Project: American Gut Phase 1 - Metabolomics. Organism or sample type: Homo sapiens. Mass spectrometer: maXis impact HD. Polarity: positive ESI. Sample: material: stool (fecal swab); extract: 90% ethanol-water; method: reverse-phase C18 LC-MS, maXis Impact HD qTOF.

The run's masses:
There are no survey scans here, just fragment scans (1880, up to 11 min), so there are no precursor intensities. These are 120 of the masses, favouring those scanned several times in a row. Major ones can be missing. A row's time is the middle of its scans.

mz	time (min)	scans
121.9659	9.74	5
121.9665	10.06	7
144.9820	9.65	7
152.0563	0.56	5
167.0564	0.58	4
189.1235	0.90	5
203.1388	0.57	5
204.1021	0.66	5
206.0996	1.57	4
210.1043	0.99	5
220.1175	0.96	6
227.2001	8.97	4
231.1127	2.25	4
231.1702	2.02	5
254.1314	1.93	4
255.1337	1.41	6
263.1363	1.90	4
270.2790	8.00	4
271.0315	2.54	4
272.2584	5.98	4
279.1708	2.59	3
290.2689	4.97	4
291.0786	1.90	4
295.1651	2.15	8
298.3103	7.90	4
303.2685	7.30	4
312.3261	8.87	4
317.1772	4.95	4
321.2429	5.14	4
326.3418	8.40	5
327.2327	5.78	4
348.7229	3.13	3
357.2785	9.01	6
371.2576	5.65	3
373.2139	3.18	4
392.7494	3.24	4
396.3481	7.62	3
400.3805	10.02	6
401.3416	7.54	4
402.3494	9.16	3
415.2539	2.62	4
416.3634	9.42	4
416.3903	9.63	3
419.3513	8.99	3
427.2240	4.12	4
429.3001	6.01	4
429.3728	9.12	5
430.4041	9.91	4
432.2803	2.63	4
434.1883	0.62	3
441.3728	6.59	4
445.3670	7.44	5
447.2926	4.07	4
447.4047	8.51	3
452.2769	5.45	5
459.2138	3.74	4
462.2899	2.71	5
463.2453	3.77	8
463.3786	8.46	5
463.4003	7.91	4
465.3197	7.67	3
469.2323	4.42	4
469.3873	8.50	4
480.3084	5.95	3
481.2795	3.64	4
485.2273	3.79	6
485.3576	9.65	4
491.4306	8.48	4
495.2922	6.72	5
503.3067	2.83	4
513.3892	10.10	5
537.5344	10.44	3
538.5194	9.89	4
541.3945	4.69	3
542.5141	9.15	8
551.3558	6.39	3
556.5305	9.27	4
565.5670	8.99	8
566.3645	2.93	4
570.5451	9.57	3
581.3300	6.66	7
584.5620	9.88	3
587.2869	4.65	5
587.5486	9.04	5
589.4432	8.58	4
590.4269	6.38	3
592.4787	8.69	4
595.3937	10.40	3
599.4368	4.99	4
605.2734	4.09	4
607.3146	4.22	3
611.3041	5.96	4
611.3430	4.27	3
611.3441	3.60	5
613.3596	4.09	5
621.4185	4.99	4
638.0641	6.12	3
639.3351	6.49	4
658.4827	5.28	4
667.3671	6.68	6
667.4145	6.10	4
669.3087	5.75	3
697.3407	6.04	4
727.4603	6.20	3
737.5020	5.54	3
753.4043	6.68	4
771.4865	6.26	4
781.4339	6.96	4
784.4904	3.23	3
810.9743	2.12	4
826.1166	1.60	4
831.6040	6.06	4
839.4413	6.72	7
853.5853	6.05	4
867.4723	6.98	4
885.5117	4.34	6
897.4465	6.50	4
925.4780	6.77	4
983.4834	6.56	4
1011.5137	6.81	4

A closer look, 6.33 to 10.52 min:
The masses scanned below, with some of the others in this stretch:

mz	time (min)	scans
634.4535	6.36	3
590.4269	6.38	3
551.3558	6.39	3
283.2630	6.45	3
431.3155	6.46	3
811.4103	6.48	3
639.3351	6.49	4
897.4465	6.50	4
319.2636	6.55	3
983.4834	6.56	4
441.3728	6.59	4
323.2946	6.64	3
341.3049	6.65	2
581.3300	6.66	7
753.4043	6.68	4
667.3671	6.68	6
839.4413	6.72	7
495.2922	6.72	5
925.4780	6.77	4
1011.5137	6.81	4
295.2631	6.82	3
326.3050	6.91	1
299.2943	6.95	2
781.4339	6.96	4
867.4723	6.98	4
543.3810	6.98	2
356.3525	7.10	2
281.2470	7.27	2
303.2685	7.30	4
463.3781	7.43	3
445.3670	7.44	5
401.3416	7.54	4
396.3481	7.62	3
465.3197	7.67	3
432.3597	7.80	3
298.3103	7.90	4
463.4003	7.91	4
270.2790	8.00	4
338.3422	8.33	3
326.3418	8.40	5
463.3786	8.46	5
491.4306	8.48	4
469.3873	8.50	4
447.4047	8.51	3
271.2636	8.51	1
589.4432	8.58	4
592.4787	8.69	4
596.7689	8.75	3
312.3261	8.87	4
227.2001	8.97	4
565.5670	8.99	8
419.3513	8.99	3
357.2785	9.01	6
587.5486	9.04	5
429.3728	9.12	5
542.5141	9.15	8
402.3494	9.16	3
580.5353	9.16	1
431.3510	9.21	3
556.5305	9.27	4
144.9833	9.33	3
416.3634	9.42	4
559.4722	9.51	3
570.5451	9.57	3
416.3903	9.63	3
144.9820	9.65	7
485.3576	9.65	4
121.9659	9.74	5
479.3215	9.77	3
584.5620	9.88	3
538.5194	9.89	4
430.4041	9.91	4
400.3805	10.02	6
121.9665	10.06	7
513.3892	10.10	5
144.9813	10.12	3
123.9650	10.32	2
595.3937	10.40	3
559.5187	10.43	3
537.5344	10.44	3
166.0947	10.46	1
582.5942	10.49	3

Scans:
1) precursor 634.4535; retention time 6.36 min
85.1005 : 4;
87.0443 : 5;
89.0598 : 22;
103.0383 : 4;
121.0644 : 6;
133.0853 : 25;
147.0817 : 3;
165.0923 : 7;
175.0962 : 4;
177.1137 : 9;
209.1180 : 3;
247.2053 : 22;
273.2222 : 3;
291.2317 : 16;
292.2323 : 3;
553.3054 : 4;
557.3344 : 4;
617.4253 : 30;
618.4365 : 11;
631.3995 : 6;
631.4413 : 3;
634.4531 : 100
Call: Composition C33H64NO10+; not identified further. (p = 0.92).
Peak assignments:
- 634.4531 = C33H64NO10+ precursor
- 617.4253 = C33H61O10+
- 291.2317 = C19H31O2+
- 273.2222 = C19H29O+
- 247.2053 = C17H27O+
- 209.1180 = C12H17O3+
- 177.1137 = C11H15NO+•
- 175.0962 = C8H15O4+
- 133.0853 = C6H13O3+
- 121.0644 = C8H9O+
- 103.0383 = C4H7O3+
- 89.0598 = C4H9O2+
- 87.0443 = C4H7O2+
- 85.1005 = C6H13+

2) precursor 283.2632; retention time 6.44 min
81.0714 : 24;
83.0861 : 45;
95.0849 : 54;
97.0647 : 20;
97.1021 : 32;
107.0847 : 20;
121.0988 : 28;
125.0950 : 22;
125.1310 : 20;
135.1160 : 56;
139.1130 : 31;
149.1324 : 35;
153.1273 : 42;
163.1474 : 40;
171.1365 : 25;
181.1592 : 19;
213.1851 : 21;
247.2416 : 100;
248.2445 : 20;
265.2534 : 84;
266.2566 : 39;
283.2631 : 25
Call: Composition C18H35O2+; not identified further. (p = 1.00).
Peak assignments:
- 283.2631 = C18H35O2+ precursor
- 265.2534 = C18H33O+
- 247.2416 = C18H31+
- 213.1851 = C13H25O2+
- 181.1592 = C12H21O+
- 153.1273 = C10H17O+
- 149.1324 = C11H17+
- 135.1160 = C10H15+
- 107.0847 = C8H11+
- 97.1021 = C7H13+
- 97.0647 = C6H9O+
- 95.0849 = C7H11+
- 83.0861 = C6H11+

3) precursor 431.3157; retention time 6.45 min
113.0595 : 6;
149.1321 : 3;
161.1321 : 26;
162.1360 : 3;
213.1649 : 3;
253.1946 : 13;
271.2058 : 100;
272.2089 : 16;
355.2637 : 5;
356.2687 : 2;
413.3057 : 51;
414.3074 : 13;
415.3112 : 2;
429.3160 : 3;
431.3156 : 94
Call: Composition C27H43O4+; not identified further. (p = 0.99). Likely class: Steroids and steroid derivatives.
Peak assignments:
- 431.3156 = C27H43O4+ precursor
- 413.3057 = C27H41O3+
- 355.2637 = C24H35O2+
- 271.2058 = C19H27O+
- 253.1946 = C19H25+
- 161.1321 = C12H17+
- 113.0595 = C6H9O2+

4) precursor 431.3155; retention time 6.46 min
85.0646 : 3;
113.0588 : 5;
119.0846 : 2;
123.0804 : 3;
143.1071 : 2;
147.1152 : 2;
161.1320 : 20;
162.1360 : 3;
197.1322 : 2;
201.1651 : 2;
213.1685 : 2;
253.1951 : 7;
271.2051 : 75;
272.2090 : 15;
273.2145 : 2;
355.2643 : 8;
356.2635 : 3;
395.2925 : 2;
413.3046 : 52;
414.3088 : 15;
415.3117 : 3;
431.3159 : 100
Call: Composition C27H43O4+; not identified further. (p = 1.00). Likely class: Steroids and steroid derivatives.
Peak assignments:
- 413.3046 = C27H41O3+
- 355.2643 = C24H35O2+
- 271.2051 = C19H27O+
- 253.1951 = C19H25+
- 161.1320 = C12H17+
- 113.0588 = C6H9O2+

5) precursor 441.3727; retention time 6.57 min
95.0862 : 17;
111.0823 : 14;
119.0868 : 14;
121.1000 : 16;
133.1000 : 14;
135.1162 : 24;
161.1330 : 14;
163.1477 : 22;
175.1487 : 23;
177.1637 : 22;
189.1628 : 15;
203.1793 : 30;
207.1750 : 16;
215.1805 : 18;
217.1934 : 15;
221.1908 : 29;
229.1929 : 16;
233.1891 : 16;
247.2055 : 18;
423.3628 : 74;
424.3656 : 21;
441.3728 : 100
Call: Composition C30H49O2+; not identified further. (p = 1.00). Likely class: Prenol lipids.
Peak assignments:
- 441.3728 = C30H49O2+ precursor
- 423.3628 = C30H47O+
- 247.2055 = C17H27O+
- 233.1891 = C16H25O+
- 221.1908 = C15H25O+
- 215.1805 = C16H23+
- 207.1750 = C14H23O+
- 203.1793 = C15H23+
- 189.1628 = C14H21+
- 177.1637 = C13H21+
- 175.1487 = C13H19+
- 163.1477 = C12H19+
- 161.1330 = C12H17+
- 135.1162 = C10H15+
- 95.0862 = C7H11+

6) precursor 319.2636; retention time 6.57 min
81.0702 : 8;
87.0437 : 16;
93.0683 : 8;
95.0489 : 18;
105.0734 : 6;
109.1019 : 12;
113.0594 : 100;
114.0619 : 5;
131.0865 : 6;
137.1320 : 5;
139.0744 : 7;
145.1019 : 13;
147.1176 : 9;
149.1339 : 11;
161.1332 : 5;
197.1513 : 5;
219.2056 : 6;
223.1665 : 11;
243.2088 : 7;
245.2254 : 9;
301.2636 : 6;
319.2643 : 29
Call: Composition C21H35O2+; not identified further. (p = 1.00).
Peak assignments:
- 319.2643 = C21H35O2+ precursor
- 245.2254 = C18H29+
- 161.1332 = C12H17+
- 147.1176 = C11H15+
- 145.1019 = C11H13+
- 139.0744 = C8H11O2+
- 137.1320 = C10H17+
- 113.0594 = C6H9O2+
- 109.1019 = C8H13+
- 95.0489 = C6H7O+
- 87.0437 = C4H7O2+
- 81.0702 = C6H9+

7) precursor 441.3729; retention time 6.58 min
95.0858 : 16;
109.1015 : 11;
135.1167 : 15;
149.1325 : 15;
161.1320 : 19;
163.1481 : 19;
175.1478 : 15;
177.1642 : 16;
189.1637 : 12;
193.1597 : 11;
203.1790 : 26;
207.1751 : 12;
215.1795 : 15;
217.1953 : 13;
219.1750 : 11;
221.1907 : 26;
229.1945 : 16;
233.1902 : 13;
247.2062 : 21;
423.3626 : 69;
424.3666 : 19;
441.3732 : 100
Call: Formula C30H48O2, ion [M+H]+. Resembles Soyaspongenol C (CC1(C)C=CC2(C)CCC3(C)C(=CCC4C5(C)CCC(O)C(C)(CO)C5CCC43C)C2C1) but not peak for peak; possibly an isomer.
Peak assignments:
- 441.3732 = C30H49O2+ precursor
- 423.3626 = C30H47O+
- 247.2062 = C17H27O+
- 233.1902 = C16H25O+
- 229.1945 = C17H25+
- 221.1907 = C15H25O+
- 219.1750 = C15H23O+
- 217.1953 = C16H25+
- 215.1795 = C16H23+
- 203.1790 = C15H23+
- 189.1637 = C14H21+
- 177.1642 = C13H21+
- 175.1478 = C13H19+
- 163.1481 = C12H19+
- 161.1320 = C12H17+
- 149.1325 = C11H17+
- 135.1167 = C10H15+
- 109.1015 = C8H13+
- 95.0858 = C7H11+

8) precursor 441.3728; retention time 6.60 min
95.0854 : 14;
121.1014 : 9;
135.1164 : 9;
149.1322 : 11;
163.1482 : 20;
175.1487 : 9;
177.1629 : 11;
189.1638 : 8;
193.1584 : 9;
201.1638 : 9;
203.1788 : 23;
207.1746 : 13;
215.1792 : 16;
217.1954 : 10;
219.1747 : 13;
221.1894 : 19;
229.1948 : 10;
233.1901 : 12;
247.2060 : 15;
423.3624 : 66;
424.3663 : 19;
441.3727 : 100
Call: Formula C30H48O2, ion [M+H]+. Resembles Soyaspongenol C (CC1(C)C=CC2(C)CCC3(C)C(=CCC4C5(C)CCC(O)C(C)(CO)C5CCC43C)C2C1) but not peak for peak; possibly an isomer.
Peak assignments:
- 441.3727 = C30H49O2+ precursor
- 423.3624 = C30H47O+
- 247.2060 = C17H27O+
- 233.1901 = C16H25O+
- 229.1948 = C17H25+
- 221.1894 = C15H25O+
- 219.1747 = C15H23O+
- 217.1954 = C16H25+
- 215.1792 = C16H23+
- 203.1788 = C15H23+
- 201.1638 = C15H21+
- 189.1638 = C14H21+
- 177.1629 = C13H21+
- 175.1487 = C13H19+
- 163.1482 = C12H19+
- 149.1322 = C11H17+
- 135.1164 = C10H15+
- 121.1014 = C9H13+
- 95.0854 = C7H11+

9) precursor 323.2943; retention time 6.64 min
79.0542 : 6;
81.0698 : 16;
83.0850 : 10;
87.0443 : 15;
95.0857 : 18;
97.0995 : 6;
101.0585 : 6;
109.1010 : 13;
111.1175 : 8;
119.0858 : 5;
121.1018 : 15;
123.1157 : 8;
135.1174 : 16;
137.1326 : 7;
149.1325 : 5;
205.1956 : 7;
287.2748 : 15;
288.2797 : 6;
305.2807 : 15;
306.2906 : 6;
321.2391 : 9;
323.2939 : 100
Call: Composition C21H39O2+; not identified further. (p = 0.99).
Peak assignments:
- 323.2939 = C21H39O2+ precursor
- 287.2748 = C21H35+
- 205.1956 = C15H25+
- 149.1325 = C11H17+
- 137.1326 = C10H17+
- 135.1174 = C10H15+
- 121.1018 = C9H13+
- 119.0858 = C9H11+
- 111.1175 = C8H15+
- 109.1010 = C8H13+
- 95.0857 = C7H11+
- 87.0443 = C4H7O2+
- 83.0850 = C6H11+
- 81.0698 = C6H9+
- 79.0542 = C6H7+

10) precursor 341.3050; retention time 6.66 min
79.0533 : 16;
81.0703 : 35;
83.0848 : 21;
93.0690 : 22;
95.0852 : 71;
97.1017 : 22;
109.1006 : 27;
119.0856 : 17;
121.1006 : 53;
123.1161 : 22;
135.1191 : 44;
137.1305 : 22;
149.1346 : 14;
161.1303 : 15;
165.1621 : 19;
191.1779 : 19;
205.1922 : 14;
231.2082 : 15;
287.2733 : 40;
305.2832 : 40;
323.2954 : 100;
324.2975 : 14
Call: Ion C21H41O3+, likely [M+H]+ of C21H40O3; structure open. (p = 0.97).
Peak assignments:
- 323.2954 = C21H39O2+
- 305.2832 = C21H37O+
- 287.2733 = C21H35+
- 123.1161 = C9H15+
- 121.1006 = C9H13+
- 119.0856 = C9H11+
- 109.1006 = C8H13+
- 97.1017 = C7H13+
- 95.0852 = C7H11+
- 93.0690 = C7H9+
- 83.0848 = C6H11+
- 81.0703 = C6H9+
- 79.0533 = C6H7+
Possible structures for C21H40O3 [M+H]+ (probability):
- henicosa-12,15-diene-1,2,4-triol, CCCCCC=CCC=CCCCCCCCC(O)CC(O)CO 27%
- henicosa-12,15-diene-1,2,3-triol, CCCCCC=CCC=CCCCCCCCCC(O)C(O)CO 5%
- other 68%

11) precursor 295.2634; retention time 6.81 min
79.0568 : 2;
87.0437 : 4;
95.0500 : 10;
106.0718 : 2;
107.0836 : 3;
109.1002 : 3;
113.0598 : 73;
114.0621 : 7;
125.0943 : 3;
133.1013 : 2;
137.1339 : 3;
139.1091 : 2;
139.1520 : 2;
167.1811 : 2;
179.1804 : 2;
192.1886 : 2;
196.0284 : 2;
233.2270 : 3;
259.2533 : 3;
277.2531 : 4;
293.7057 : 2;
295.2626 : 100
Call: Composition C19H35O2+; not identified further. (p = 0.99).
Peak assignments:
- 295.2626 = C19H35O2+ precursor
- 277.2531 = C19H33O+
- 233.2270 = C17H29+
- 113.0598 = C6H9O2+
- 95.0500 = C6H7O+
- 87.0437 = C4H7O2+
Possible structures for C19H34O2 [M+H]+ (probability):
- tridecyl (2E,4E)-hexa-2,4-dienoate, CC=CC=CC(=O)OCCCCCCCCCCCCC 16%
- other 84%

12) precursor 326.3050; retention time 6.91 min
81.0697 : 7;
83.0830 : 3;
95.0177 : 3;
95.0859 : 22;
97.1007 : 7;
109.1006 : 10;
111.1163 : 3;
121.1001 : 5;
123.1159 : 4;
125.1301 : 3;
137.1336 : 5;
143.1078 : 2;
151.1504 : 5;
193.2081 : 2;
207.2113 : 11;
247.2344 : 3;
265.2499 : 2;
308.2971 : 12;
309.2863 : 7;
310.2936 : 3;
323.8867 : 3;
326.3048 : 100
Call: Composition C20H40NO2+; not identified further. (p = 1.00).
Peak assignments:
- 326.3048 = C20H40NO2+ precursor
- 207.2113 = C15H27+
- 123.1159 = C9H15+
- 111.1163 = C8H15+
- 109.1006 = C8H13+
- 97.1007 = C7H13+
- 95.0859 = C7H11+
- 81.0697 = C6H9+

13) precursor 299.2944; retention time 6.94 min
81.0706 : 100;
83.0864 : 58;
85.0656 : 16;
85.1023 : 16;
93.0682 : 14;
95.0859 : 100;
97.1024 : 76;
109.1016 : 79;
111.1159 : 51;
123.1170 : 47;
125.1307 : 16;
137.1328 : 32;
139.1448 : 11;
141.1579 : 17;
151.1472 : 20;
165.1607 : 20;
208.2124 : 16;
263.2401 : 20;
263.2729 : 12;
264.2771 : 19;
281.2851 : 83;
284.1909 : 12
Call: Composition C19H39O2+; not identified further. (p = 1.00).
Peak assignments:
- 281.2851 = C19H37O+
- 263.2729 = C19H35+
- 151.1472 = C11H19+
- 137.1328 = C10H17+
- 123.1170 = C9H15+
- 111.1159 = C8H15+
- 109.1016 = C8H13+
- 95.0859 = C7H11+
- 85.0656 = C5H9O+
- 83.0864 = C6H11+
- 81.0706 = C6H9+

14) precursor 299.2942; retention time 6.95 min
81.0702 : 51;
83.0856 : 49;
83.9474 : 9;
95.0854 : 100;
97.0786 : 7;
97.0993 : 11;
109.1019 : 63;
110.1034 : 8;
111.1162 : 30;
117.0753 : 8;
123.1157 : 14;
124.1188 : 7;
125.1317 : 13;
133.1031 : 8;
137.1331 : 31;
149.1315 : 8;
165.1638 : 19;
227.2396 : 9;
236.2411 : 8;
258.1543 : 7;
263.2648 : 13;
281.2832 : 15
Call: Composition C19H39O2+; not identified further. (p = 1.00).
Peak assignments:
- 281.2832 = C19H37O+
- 149.1315 = C11H17+
- 137.1331 = C10H17+
- 125.1317 = C9H17+
- 111.1162 = C8H15+
- 109.1019 = C8H13+
- 95.0854 = C7H11+
- 83.0856 = C6H11+
- 81.0702 = C6H9+

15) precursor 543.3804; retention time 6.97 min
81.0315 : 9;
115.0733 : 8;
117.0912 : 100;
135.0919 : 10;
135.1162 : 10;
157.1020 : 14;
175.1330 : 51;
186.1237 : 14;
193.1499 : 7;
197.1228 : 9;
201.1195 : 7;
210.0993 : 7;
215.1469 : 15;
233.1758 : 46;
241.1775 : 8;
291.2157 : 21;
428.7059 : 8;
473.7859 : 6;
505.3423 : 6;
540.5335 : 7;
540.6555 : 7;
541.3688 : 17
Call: By mass alone: 157.1020 C12H13+, 135.1162 C10H15+, 135.0919 C8H11N2+, 117.0912 C6H13O2+.

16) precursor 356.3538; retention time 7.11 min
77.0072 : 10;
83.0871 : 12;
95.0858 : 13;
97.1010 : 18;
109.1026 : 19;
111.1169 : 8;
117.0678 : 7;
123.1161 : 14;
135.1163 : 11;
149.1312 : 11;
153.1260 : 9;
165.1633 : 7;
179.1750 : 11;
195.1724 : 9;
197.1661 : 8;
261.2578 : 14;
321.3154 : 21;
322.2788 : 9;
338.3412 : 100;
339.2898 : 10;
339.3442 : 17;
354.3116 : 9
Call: Composition C22H46NO2+; not identified further. (p = 0.91). Likely class: Fatty Acyls.
Peak assignments:
- 338.3412 = C22H44NO+
- 321.3154 = C22H41O+
- 261.2578 = C19H33+
- 165.1633 = C12H21+
- 135.1163 = C10H15+
- 123.1161 = C9H15+
- 111.1169 = C8H15+
- 97.1010 = C7H13+
- 95.0858 = C7H11+

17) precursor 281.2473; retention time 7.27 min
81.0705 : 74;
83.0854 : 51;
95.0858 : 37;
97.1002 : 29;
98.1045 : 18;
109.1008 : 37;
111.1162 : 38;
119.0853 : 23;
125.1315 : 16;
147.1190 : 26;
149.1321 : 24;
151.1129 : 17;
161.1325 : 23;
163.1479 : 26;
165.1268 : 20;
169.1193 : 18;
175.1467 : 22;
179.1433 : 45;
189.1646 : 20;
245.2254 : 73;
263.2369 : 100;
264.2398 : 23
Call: Composition C18H33O2+; not identified further. (p = 1.00). Likely class: Fatty Acyls.
Peak assignments:
- 263.2369 = C18H31O+
- 245.2254 = C18H29+
- 179.1433 = C12H19O+
- 165.1268 = C11H17O+
- 163.1479 = C12H19+
- 149.1321 = C11H17+
- 125.1315 = C9H17+
- 119.0853 = C9H11+
- 111.1162 = C8H15+
- 109.1008 = C8H13+
- 97.1002 = C7H13+
- 95.0858 = C7H11+
- 83.0854 = C6H11+
- 81.0705 = C6H9+

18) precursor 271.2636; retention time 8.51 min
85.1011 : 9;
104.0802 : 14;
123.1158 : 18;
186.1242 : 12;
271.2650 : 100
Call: Ion formula probably C17H35O2+.

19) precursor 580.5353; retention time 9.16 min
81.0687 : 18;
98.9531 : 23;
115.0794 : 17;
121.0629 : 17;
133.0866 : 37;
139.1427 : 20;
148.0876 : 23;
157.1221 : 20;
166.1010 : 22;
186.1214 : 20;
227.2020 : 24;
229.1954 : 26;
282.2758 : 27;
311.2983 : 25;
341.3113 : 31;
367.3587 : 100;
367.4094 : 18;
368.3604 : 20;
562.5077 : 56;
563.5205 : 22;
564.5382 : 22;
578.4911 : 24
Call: By mass alone: 133.0866 C6H13O3+. Possible markers: 133.0866 (polyethylene glycol unit).

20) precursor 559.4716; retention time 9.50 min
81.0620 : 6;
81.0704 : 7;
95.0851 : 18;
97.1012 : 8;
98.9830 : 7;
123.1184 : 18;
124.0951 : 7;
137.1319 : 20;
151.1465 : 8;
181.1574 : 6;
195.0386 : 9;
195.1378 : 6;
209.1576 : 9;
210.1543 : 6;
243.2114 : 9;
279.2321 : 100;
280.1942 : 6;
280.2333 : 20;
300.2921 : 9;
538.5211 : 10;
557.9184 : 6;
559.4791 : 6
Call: Composition C36H63O4+; not identified further. (p = 0.91).
Peak assignments:
- 279.2321 = C18H31O2+
- 243.2114 = C18H27+
- 195.1378 = C12H19O2+
- 137.1319 = C10H17+
- 97.1012 = C7H13+
- 95.0851 = C7H11+
- 81.0704 = C6H9+

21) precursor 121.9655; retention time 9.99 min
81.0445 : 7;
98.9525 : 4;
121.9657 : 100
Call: Reads as inorganic or metal-containing ion. A better scan would help confirm this. (p = 0.57)

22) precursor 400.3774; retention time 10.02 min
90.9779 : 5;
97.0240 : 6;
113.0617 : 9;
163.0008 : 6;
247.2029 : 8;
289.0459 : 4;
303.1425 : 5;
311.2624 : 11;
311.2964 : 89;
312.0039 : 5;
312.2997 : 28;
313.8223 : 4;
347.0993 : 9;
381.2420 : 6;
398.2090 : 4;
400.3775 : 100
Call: Ion formula probably C24H50NO3+. A better scan would help confirm this. (p = 0.90).
Peak assignments:
- 400.3775 = C24H50NO3+ precursor
- 311.2964 = C20H39O2+

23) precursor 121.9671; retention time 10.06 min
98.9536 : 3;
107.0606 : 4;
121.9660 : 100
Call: Reads as inorganic or metal-containing ion. A better scan would help confirm this. (p = 0.67)

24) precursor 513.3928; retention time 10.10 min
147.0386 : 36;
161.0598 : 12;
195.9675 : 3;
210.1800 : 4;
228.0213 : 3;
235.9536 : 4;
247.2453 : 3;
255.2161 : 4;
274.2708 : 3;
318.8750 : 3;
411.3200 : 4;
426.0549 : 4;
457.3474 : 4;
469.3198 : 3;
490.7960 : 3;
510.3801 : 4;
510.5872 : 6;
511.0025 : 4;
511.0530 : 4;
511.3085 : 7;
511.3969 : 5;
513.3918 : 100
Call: Ion formula probably C33H53O4+.

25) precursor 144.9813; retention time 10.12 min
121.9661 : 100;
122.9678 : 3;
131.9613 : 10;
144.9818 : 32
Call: Reads as inorganic or metal-containing ion. (p = 0.80)

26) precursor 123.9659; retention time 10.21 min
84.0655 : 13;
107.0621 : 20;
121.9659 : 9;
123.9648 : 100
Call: Reads as inorganic or metal-containing ion. A better scan would help confirm this. (p = 0.66)

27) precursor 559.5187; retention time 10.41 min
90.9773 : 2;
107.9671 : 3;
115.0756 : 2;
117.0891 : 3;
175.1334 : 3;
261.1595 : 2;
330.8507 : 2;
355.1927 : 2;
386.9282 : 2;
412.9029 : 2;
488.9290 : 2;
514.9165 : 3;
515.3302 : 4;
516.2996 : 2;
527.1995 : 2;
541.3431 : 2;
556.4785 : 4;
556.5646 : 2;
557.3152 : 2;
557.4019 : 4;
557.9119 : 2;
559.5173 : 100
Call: Ion formula probably C34H68N2NaO2+. Another ion of the same compound would help confirm this.

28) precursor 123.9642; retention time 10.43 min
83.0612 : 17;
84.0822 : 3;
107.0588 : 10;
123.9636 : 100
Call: Reads as inorganic or metal-containing ion. A better scan would help confirm this. (p = 0.69)

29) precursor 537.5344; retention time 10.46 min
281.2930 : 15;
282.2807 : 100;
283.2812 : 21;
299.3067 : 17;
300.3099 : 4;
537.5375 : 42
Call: Tentatively N-[2-(hexadecanoylamino)ethyl]hexadecanamide, CCCCCCCCCCCCCCCC(=O)NCCNC(=O)CCCCCCCCCCCCCCC or a related isomer (C34H68N2O2, [M+H]+). (p = 0.63). Likely class: Fatty Acyls. A better scan would help confirm this.
Peak assignments:
- 537.5375 = C34H69N2O2+ precursor
- 299.3067 = C18H39N2O+
- 282.2807 = C18H36NO+

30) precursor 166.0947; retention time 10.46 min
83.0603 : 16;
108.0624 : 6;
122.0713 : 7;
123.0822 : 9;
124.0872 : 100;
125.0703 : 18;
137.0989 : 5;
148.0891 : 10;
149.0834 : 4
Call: Ion C8H12N3O+, likely [M+H]+ of C8H11N3O; structure open. (p = 0.88).
Peak assignments:
- 125.0703 = C6H9N2O+
- 124.0872 = C6H10N3+
- 122.0713 = C6H8N3+
- 83.0603 = C4H7N2+
Possible structures for C8H11N3O [M+H]+ (probability):
- CC(=O)Nc1ccc(C)c(N)n1 (in silico) 8%
- CC(=O)Nc1cc(C)cc(N)n1 (in silico) 4%
- CC(=O)Nc1nc(N)ccc1C (in silico) 3%
- other 85%

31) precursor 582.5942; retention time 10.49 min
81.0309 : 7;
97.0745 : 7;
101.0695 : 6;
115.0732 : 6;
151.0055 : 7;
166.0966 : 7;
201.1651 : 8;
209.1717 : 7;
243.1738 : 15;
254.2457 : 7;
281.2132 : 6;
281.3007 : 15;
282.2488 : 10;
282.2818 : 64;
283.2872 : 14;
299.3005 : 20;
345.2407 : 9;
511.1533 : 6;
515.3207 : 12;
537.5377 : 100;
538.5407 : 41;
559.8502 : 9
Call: Tentatively N-[2-(hexadecanoylamino)ethyl]octadecanamide, CCCCCCCCCCCCCCCCCC(=O)NCCNC(=O)CCCCCCCCCCCCCCC or a related isomer (C36H72N2O2, [M+NH4]+). A better scan would help confirm this. (p = 0.67).
Peak assignments:
- 537.5377 = C34H69N2O2+

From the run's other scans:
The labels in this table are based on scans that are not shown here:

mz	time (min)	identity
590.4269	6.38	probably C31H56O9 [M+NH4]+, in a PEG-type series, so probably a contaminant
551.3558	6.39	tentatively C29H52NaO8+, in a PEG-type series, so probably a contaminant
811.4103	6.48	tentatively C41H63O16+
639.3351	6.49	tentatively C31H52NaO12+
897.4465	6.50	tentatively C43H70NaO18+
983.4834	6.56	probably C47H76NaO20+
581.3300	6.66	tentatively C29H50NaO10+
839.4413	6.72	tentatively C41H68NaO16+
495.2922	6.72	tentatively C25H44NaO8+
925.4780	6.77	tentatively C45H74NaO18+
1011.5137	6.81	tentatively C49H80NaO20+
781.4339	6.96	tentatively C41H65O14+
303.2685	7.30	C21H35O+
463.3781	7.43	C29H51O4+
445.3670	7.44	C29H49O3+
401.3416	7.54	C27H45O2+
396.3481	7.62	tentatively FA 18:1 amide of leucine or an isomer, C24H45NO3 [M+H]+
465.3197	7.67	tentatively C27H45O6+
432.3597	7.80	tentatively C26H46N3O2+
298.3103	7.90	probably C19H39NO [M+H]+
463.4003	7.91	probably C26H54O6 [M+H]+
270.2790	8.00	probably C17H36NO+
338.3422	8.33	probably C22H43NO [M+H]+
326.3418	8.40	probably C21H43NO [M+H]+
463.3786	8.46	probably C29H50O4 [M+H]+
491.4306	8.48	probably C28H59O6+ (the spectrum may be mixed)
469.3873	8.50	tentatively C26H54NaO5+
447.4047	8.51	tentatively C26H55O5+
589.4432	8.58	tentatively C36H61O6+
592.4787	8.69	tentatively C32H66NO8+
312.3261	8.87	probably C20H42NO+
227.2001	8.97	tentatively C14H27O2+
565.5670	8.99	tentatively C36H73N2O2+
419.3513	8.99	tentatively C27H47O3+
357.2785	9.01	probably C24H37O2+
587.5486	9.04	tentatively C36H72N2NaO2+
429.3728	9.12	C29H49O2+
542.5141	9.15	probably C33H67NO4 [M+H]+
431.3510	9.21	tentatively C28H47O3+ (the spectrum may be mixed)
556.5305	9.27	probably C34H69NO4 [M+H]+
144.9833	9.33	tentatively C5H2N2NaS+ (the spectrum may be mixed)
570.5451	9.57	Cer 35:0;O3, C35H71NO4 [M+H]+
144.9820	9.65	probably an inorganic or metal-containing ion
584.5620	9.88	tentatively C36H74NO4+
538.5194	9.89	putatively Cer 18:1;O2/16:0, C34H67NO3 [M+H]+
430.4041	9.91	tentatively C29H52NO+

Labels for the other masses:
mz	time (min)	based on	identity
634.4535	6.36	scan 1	C33H64NO10+, in a PEG-type series, so probably a contaminant
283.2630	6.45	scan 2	C18H35O2+
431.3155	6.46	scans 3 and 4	C27H43O4+
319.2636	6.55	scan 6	C21H35O2+
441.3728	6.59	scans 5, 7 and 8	tentatively Soyaspongenol C or an isomer, C30H48O2 [M+H]+
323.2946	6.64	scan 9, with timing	probably [M+H-H2O]+ of the molecule that gives 341.3049 (C21H40O3)
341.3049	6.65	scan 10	probably C21H40O3 [M+H]+
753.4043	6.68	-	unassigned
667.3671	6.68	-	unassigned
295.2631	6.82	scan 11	C19H35O2+
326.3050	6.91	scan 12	C20H40NO2+
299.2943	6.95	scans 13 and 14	C19H39O2+
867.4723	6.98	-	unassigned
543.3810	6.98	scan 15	unassigned
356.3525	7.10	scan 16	C22H46NO2+
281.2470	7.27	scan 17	C18H33O2+
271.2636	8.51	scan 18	tentatively C17H35O2+
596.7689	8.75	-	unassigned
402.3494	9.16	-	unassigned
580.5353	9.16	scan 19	unassigned
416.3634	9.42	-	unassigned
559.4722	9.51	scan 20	C36H63O4+
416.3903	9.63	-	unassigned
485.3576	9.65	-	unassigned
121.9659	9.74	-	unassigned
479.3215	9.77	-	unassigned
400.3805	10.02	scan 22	tentatively C24H50NO3+
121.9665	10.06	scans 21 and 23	probably an inorganic or metal-containing ion
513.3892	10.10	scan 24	tentatively C33H53O4+
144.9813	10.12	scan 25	probably an inorganic or metal-containing ion
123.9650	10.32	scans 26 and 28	probably an inorganic or metal-containing ion
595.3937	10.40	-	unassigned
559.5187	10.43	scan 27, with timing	probably [M+Na]+ of the molecule that gives 537.5344 (tentatively N-[2-(hexadecanoylamino)ethyl]hexadecanamide or an isomer), usually a lab contaminant
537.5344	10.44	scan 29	tentatively N-[2-(hexadecanoylamino)ethyl]hexadecanamide or an isomer, C34H68N2O2 [M+H]+, usually a lab contaminant
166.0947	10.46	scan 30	probably C8H11N3O [M+H]+
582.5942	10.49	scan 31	tentatively N-[2-(hexadecanoylamino)ethyl]octadecanamide or an isomer, C36H72N2O2 [M+NH4]+, usually a lab contaminant

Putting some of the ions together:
- At 6.65 min, 2 masses probably come from one molecule, C21H40O3: 341.3049 [M+H]+ and 323.2946 [M+H-H2O]+.
- At 10.44 min, 2 masses probably come from one molecule, tentatively N-[2-(hexadecanoylamino)ethyl]hexadecanamide or an isomer (C34H68N2O2), usually a lab contaminant: 537.5344 [M+H]+ and 559.5187 [M+Na]+.